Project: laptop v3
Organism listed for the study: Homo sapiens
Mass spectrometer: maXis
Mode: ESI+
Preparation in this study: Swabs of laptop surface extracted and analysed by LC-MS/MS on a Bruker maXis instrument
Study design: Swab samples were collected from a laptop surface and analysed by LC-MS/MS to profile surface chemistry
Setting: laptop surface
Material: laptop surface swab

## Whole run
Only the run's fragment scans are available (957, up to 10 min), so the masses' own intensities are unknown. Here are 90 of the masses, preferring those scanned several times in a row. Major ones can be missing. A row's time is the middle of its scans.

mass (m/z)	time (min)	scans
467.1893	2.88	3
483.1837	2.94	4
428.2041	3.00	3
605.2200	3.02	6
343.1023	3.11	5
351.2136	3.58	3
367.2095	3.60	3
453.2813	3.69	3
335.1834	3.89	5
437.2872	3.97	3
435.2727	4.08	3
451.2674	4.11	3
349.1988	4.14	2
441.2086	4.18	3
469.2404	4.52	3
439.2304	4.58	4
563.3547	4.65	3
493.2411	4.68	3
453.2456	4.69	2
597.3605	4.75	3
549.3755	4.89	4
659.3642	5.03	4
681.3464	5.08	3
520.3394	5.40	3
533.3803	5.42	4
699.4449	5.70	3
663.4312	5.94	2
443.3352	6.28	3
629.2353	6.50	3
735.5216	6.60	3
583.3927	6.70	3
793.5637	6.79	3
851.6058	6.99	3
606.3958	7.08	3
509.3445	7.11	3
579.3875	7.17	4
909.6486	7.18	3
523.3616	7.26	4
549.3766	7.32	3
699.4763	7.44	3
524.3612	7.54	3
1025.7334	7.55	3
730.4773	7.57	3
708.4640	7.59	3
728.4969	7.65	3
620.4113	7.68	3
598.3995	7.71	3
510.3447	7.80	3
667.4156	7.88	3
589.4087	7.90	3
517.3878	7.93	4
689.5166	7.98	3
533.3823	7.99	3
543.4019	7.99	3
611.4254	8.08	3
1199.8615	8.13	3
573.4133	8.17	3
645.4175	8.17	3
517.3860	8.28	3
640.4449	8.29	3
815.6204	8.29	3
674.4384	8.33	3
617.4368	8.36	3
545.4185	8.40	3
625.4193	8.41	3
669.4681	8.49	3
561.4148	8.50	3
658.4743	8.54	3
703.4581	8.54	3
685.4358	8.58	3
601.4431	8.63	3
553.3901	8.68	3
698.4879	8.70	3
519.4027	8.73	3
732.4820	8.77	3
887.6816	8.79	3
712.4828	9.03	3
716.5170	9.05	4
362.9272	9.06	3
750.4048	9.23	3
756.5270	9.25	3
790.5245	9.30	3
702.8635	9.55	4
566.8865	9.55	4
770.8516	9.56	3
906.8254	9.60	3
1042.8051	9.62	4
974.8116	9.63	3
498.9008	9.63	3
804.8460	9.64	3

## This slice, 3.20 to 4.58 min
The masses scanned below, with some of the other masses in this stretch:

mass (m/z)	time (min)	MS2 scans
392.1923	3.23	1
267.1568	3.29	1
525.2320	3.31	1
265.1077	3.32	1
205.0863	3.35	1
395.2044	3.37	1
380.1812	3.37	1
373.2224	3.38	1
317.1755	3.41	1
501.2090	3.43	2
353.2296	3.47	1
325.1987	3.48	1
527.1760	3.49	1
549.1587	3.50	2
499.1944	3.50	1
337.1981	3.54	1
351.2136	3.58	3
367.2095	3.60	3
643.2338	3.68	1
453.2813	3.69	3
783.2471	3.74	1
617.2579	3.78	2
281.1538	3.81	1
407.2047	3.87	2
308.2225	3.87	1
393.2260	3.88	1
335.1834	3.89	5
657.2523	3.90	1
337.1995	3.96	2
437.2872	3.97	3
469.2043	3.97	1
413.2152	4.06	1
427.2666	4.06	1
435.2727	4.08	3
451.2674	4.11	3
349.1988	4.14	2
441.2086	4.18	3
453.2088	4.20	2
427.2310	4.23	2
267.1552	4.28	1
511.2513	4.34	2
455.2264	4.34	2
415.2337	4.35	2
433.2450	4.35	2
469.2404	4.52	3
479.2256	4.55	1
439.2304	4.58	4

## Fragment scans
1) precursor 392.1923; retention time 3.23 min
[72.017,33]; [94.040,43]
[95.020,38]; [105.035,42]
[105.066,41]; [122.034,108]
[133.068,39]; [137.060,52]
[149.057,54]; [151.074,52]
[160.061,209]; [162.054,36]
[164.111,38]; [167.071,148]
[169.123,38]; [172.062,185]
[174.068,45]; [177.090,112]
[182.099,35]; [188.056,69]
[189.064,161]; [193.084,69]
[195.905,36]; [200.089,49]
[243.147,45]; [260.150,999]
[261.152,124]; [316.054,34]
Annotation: Ion formula probably C18H26N5O5+. A better scan would help confirm this. Estimated probability 0.80.
Peaks: m/z 260.150 C13H18N5O+ loss of C5H8O4; m/z 177.090 C11H13O2+; m/z 172.062 C8H6N5+; m/z 167.071 C9H11O3+; m/z 137.060 C8H9O2+; m/z 122.034 C5H4N3O+; m/z 105.066 C3H9N2O2+; m/z 94.040 C4H4N3+
Possible structures for C18H25N5O5 [M+H]+ (probability): 0.10 CCCCCC(O)C#Cc1nc(N)c2ncn(C3OC(CO)C(O)C3O)c2n1; 0.03 CC(C)CC(C)(O)C#Cc1nc(N)c2ncn(C3OC(CO)C(O)C3O)c2n1; 0.87 something else

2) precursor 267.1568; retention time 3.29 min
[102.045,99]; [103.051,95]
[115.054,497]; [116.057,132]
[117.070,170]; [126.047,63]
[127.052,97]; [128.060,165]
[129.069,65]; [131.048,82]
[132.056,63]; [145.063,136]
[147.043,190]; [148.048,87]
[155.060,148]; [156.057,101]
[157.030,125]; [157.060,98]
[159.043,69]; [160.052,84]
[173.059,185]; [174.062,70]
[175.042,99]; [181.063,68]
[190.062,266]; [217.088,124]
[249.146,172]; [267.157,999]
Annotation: Mass differences fit H2O to 249.146. Formula: undetermined. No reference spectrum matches.

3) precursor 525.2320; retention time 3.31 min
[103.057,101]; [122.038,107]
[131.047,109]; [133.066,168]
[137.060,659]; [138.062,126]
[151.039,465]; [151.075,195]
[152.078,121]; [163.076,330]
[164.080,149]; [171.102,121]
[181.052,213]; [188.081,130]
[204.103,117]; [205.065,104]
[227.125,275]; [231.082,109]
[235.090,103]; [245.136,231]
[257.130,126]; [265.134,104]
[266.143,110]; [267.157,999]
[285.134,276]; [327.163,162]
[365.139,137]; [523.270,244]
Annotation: Ion formula probably C26H37O11+. Estimated probability 0.58.
Peaks: m/z 327.163 C13H27O9+ loss of C13H10O2; m/z 285.134 C14H21O6+; m/z 267.157 C15H23O4+; m/z 205.065 C15H9O+; m/z 171.102 C9H15O3+; m/z 163.076 C10H11O2+; m/z 151.075 C9H11O2+; m/z 151.039 C8H7O3+; m/z 137.060 C8H9O2+; m/z 133.066 C9H9O+
Possible structures for C26H36O11 [M+H]+ (probability): 0.38 Secoisolariciresinol monoglucoside, COc1cc(CC(CO)C(COC2OC(CO)C(O)C(O)C2O)Cc2ccc(O)c(OC)c2)ccc1O; 0.05 COc1cc(CC(CO)C(CO)Cc2ccc(OC3OC(CO)C(O)C(O)C3O)c(OC)c2)ccc1O; 0.57 something else

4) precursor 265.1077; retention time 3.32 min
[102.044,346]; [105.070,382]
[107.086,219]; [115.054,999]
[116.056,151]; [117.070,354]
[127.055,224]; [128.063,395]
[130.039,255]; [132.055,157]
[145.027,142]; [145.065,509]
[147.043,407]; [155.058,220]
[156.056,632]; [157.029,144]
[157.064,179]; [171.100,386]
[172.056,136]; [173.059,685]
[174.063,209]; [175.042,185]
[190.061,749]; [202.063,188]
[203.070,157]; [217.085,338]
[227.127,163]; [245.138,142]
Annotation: Likely formula C14H16O5 ([M+H]+, ion C14H17O5+). Estimated probability 0.74.
Peaks: m/z 217.085 C13H13O3+ loss of CH4O2; m/z 203.070 C12H11O3+ loss of C2H6O2; m/z 202.063 C12H10O3+•; m/z 173.059 C11H9O2+ loss of C3H8O3; m/z 157.064 C11H9O+ loss of C3H8O4; m/z 147.043 C9H7O2+ loss of C5H10O3; m/z 145.065 C10H9O+ loss of C4H8O4; m/z 128.063 C10H8+•; m/z 127.055 C10H7+ loss of C4H10O5; m/z 117.070 C9H9+ loss of C5H8O5; m/z 115.054 C9H7+ loss of C5H10O5; m/z 107.086 C8H11+ loss of C6H6O5; m/z 105.070 C8H9+ loss of C6H8O5
Possible structures for C14H16O5 [M+H]+ (probability): 0.10 COC(=O)C=CC=Cc1cc(OC)c(O)c(OC)c1; 0.90 something else

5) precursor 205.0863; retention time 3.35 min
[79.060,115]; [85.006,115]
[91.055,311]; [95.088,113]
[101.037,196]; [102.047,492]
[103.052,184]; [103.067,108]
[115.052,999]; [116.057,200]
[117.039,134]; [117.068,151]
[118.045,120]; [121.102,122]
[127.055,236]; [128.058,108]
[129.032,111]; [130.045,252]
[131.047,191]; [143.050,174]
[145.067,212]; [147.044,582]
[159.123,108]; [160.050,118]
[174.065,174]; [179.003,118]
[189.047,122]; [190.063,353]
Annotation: Ion formula probably C12H13O3+. Much of the strong signal is not assigned to this ion.

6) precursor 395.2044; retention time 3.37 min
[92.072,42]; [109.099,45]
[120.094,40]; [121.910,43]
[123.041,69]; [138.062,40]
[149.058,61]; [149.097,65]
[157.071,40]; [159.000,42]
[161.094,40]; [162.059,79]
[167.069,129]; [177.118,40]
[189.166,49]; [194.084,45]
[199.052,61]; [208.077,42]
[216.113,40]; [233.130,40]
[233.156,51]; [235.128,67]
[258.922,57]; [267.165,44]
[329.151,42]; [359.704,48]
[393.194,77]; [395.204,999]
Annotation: Ion formula C19H32NaO7+; adduct and structure open. This ion alone may not settle the call.

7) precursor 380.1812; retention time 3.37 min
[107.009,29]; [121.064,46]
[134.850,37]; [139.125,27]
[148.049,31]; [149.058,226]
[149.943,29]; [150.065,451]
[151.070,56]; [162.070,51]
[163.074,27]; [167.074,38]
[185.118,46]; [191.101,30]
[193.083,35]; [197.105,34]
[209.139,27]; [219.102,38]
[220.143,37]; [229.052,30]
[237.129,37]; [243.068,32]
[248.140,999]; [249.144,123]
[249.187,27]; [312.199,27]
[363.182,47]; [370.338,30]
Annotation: Tentatively CCCCCC(=O)Cc1cnc2ccn(C3OC(CO)C(O)C3O)c(=O)n12 (C18H25N3O6, [M+H]+). Estimated probability 0.56.
Peaks: m/z 248.140 C13H18N3O2+ loss of C5H8O4; m/z 185.118 C10H17O3+ loss of C8H9N3O3; m/z 150.065 C7H8N3O+; m/z 149.058 C7H7N3O+•; m/z 121.064 C8H9O+
Possible structures for C18H25N3O6 [M+H]+ (probability): 0.56 CCCCCC(=O)Cc1cnc2ccn(C3OC(CO)C(O)C3O)c(=O)n12; 0.44 something else

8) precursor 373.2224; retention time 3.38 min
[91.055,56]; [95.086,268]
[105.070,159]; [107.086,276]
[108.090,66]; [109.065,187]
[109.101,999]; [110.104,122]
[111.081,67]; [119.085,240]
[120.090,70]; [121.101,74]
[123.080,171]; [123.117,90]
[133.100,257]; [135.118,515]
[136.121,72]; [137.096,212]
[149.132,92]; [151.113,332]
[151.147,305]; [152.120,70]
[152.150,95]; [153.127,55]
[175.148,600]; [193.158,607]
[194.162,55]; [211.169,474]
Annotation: Likely formula C19H32O7 ([M+H]+, ion C19H33O7+). Estimated probability 0.95. Class: Fatty Acyls.
Peaks: m/z 211.169 C13H23O2+ loss of C6H10O5; m/z 193.158 C13H21O+ loss of C6H12O6; m/z 175.148 C13H19+ loss of C6H14O7; m/z 153.127 C10H17O+; m/z 151.147 C11H19+; m/z 151.113 C10H15O+; m/z 149.132 C11H17+; m/z 137.096 C9H13O+; m/z 133.100 C10H13+; m/z 123.117 C9H15+; m/z 123.080 C8H11O+; m/z 121.101 C9H13+; m/z 119.085 C9H11+; m/z 111.081 C7H11O+; m/z 109.101 C8H13+; m/z 109.065 C7H9O+; m/z 107.086 C8H11+; m/z 105.070 C8H9+; m/z 95.086 C7H11+; m/z 91.055 C7H7+
Possible structures for C19H32O7 [M+H]+ (probability): 0.12 CC1=CC(=O)CC(C)(C)C1CCC(C)OC1OC(CO)C(O)C(O)C1O; 0.88 something else

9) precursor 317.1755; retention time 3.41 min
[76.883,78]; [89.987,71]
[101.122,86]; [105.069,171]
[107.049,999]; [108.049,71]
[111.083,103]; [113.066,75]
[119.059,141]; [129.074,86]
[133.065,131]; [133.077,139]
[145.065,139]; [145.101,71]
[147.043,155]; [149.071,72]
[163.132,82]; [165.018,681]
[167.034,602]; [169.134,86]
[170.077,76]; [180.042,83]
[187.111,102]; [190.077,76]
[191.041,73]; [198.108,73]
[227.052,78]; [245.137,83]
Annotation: Likely formula C19H24O4 ([M+H]+, ion C19H25O4+). Estimated probability 0.79.
Peaks: m/z 187.111 C13H15O+ loss of C6H10O3; m/z 167.034 C8H7O4+ loss of C11H18; m/z 165.018 C8H5O4+ loss of C11H20; m/z 147.043 C9H7O2+ loss of C10H18O2; m/z 145.101 C11H13+ loss of C8H12O4; m/z 145.065 C10H9O+ loss of C9H16O3; m/z 133.065 C9H9O+ loss of C10H16O3; m/z 107.049 C7H7O+; m/z 105.069 C8H9+

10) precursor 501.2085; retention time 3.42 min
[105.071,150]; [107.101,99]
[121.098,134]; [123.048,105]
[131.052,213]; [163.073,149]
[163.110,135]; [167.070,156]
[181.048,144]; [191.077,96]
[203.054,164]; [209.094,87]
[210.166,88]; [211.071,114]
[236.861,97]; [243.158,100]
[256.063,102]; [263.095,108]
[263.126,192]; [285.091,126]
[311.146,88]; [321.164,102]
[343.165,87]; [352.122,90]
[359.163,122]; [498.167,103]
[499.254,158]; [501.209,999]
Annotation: Ion formula probably C25H34NaO9+. This ion alone may not settle the call.

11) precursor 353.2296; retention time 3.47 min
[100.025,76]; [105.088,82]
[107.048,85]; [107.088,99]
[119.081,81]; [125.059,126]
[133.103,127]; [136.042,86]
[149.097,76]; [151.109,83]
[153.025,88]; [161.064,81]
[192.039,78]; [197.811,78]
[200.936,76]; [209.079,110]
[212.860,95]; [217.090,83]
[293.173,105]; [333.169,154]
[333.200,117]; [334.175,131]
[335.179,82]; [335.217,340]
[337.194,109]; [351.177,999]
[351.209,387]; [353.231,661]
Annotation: Ion formula probably C20H33O5+. The call may need more than this one scan.

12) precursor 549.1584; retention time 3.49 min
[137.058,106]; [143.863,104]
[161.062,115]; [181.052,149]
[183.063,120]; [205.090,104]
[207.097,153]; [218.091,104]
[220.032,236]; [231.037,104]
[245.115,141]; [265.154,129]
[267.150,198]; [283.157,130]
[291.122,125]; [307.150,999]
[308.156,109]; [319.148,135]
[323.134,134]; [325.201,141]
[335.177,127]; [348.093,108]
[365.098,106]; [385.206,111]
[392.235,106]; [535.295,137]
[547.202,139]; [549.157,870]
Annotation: Ion formula probably C24H30NaO13+. A better scan would help confirm this.

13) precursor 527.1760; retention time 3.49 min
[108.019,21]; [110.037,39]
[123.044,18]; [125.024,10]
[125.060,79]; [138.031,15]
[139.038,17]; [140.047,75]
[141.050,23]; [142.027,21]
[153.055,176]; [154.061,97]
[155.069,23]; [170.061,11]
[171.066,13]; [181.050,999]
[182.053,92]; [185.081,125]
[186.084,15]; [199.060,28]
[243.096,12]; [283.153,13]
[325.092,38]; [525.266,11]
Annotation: Tentatively COc1cc(C(=O)OCC2OC(Oc3cc(OC)c(OC)c(OC)c3)C(O)C(O)C2O)cc(OC)c1O or a related isomer (C24H30O13, [M+H]+). Estimated probability 0.53.
Peaks: m/z 185.081 C9H13O4+; m/z 181.050 C9H9O4+; m/z 153.055 C8H9O3+; m/z 125.060 C7H9O2+
Possible structures for C24H30O13 [M+H]+ (probability): 0.12 COc1cc(C(=O)OCC2OC(Oc3cc(OC)c(OC)c(OC)c3)C(O)C(O)C2O)cc(OC)c1O; 0.04 COc1cc(OC)c(OC2OC(COC(=O)c3cc(OC)c(O)c(OC)c3)C(O)C(O)C2O)c(OC)c1 (in silico); 0.84 something else

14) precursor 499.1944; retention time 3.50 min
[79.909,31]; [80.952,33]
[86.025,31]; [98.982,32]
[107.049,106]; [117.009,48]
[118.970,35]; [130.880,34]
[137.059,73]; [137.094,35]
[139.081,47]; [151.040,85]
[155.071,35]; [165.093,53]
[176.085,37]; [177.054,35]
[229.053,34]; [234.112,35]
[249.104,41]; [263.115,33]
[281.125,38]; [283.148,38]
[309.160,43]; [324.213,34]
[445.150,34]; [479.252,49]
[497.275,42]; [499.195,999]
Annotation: Ion formula C25H32NaO9+; adduct and structure open. This ion alone may not settle the call.

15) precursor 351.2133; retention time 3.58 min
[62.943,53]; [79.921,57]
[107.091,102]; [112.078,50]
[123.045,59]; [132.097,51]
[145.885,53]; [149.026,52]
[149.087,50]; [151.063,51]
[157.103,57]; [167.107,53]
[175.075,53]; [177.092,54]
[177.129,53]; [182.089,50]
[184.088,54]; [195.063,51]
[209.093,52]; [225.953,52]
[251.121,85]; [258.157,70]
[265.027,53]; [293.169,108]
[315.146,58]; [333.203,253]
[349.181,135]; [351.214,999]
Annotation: Mass differences fit H2O to 333.203. Formula: undetermined. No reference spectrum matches.

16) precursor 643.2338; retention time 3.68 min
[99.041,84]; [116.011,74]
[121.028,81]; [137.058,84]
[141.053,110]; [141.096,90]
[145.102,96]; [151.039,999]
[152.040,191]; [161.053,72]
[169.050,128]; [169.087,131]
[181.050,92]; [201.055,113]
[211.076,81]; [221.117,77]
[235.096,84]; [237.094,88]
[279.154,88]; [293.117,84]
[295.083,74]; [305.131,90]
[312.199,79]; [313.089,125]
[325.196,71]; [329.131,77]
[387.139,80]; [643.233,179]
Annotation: Ion formula probably C33H39O13+. A better scan would help confirm this. Estimated probability 0.63.
Peaks: m/z 643.233 C33H39O13+ precursor; m/z 329.131 C26H17+; m/z 325.196 C25H25+; m/z 305.131 C24H17+; m/z 295.083 C14H15O7+; m/z 293.117 C19H17O3+; m/z 235.096 C13H15O4+; m/z 221.117 C13H17O3+; m/z 211.076 C14H11O2+; m/z 201.055 C12H9O3+; m/z 181.050 C9H9O4+; m/z 169.087 C9H13O3+; m/z 169.050 C8H9O4+; m/z 151.039 C8H7O3+; m/z 145.102 C11H13+; m/z 121.028 C7H5O2+

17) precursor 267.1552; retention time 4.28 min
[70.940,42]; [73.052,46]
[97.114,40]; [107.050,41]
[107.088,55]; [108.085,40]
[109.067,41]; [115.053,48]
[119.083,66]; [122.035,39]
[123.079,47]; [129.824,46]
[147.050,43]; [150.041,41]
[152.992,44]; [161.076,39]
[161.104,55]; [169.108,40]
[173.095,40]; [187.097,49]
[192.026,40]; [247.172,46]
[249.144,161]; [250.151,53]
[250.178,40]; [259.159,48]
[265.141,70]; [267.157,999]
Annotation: Mass differences fit H2O to 249.144. Formula: undetermined. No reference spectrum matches.

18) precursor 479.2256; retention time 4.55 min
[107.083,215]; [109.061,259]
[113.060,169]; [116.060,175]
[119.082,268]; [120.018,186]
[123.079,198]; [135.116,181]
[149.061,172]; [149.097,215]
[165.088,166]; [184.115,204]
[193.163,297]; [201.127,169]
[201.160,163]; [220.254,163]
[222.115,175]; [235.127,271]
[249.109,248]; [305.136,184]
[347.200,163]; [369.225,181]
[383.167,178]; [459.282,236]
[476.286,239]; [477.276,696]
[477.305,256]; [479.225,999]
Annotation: Small ions: 149.097 C10H13O+, 113.060 C6H9O2+. Formula: undetermined. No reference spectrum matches.

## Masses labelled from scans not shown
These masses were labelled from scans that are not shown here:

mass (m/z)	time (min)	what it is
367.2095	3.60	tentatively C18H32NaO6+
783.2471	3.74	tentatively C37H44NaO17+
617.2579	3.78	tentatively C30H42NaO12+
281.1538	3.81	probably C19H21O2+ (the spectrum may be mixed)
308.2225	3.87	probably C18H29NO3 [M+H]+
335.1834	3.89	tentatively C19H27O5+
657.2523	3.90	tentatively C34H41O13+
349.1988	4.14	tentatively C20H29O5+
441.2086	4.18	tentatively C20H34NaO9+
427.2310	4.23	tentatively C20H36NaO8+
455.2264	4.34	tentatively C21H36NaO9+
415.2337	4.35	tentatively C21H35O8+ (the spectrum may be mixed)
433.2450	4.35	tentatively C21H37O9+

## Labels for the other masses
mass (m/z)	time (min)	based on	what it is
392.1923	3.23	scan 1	tentatively C18H26N5O5+
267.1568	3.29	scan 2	unknown
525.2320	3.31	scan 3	tentatively C26H37O11+
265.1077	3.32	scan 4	probably C14H16O5 [M+H]+
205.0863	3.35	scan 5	tentatively C12H13O3+ (the spectrum may be mixed)
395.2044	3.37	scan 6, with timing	probably [M+Na]+ of the molecule that gives 373.2224 (C19H32O7)
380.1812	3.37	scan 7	tentatively CCCCCC(=O)Cc1cnc2ccn(C3OC(CO)C(O)C3O)c(=O)n12, C18H25N3O6 [M+H]+
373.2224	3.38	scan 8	probably C19H32O7 [M+H]+
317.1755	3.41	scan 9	probably C19H24O4 [M+H]+
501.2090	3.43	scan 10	tentatively C25H34NaO9+
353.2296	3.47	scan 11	tentatively C20H33O5+
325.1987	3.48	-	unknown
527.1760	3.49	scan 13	tentatively COc1cc(C(=O)OCC2OC(Oc3cc(OC)c(OC)c(OC)c3)C(O)C(O)C2O)cc(OC)c1O or an isomer, C24H30O13 [M+H]+
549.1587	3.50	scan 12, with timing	probably [M+Na]+ of the molecule that gives 527.1760 (C24H30O13)
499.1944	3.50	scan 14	probably C25H32NaO9+
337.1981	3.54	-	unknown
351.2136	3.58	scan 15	unknown
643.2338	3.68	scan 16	tentatively C33H39O13+
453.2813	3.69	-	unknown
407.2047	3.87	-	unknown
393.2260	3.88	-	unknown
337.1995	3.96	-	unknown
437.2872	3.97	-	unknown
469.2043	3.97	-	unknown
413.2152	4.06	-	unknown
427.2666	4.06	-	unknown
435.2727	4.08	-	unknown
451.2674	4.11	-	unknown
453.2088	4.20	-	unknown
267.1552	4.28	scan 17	unknown
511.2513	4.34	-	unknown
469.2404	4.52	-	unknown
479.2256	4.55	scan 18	unknown
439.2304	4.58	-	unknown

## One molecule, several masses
- At 3.38 min, 2 masses probably come from one molecule, C19H32O7: 373.2224 [M+H]+ and 395.2044 [M+Na]+.
- At 3.49 min, 2 masses probably come from one molecule, tentatively COc1cc(C(=O)OCC2OC(Oc3cc(OC)c(OC)c(OC)c3)C(O)C(O)C2O)cc(OC)c1O or an isomer (C24H30O13): 527.1760 [M+H]+ and 549.1587 [M+Na]+.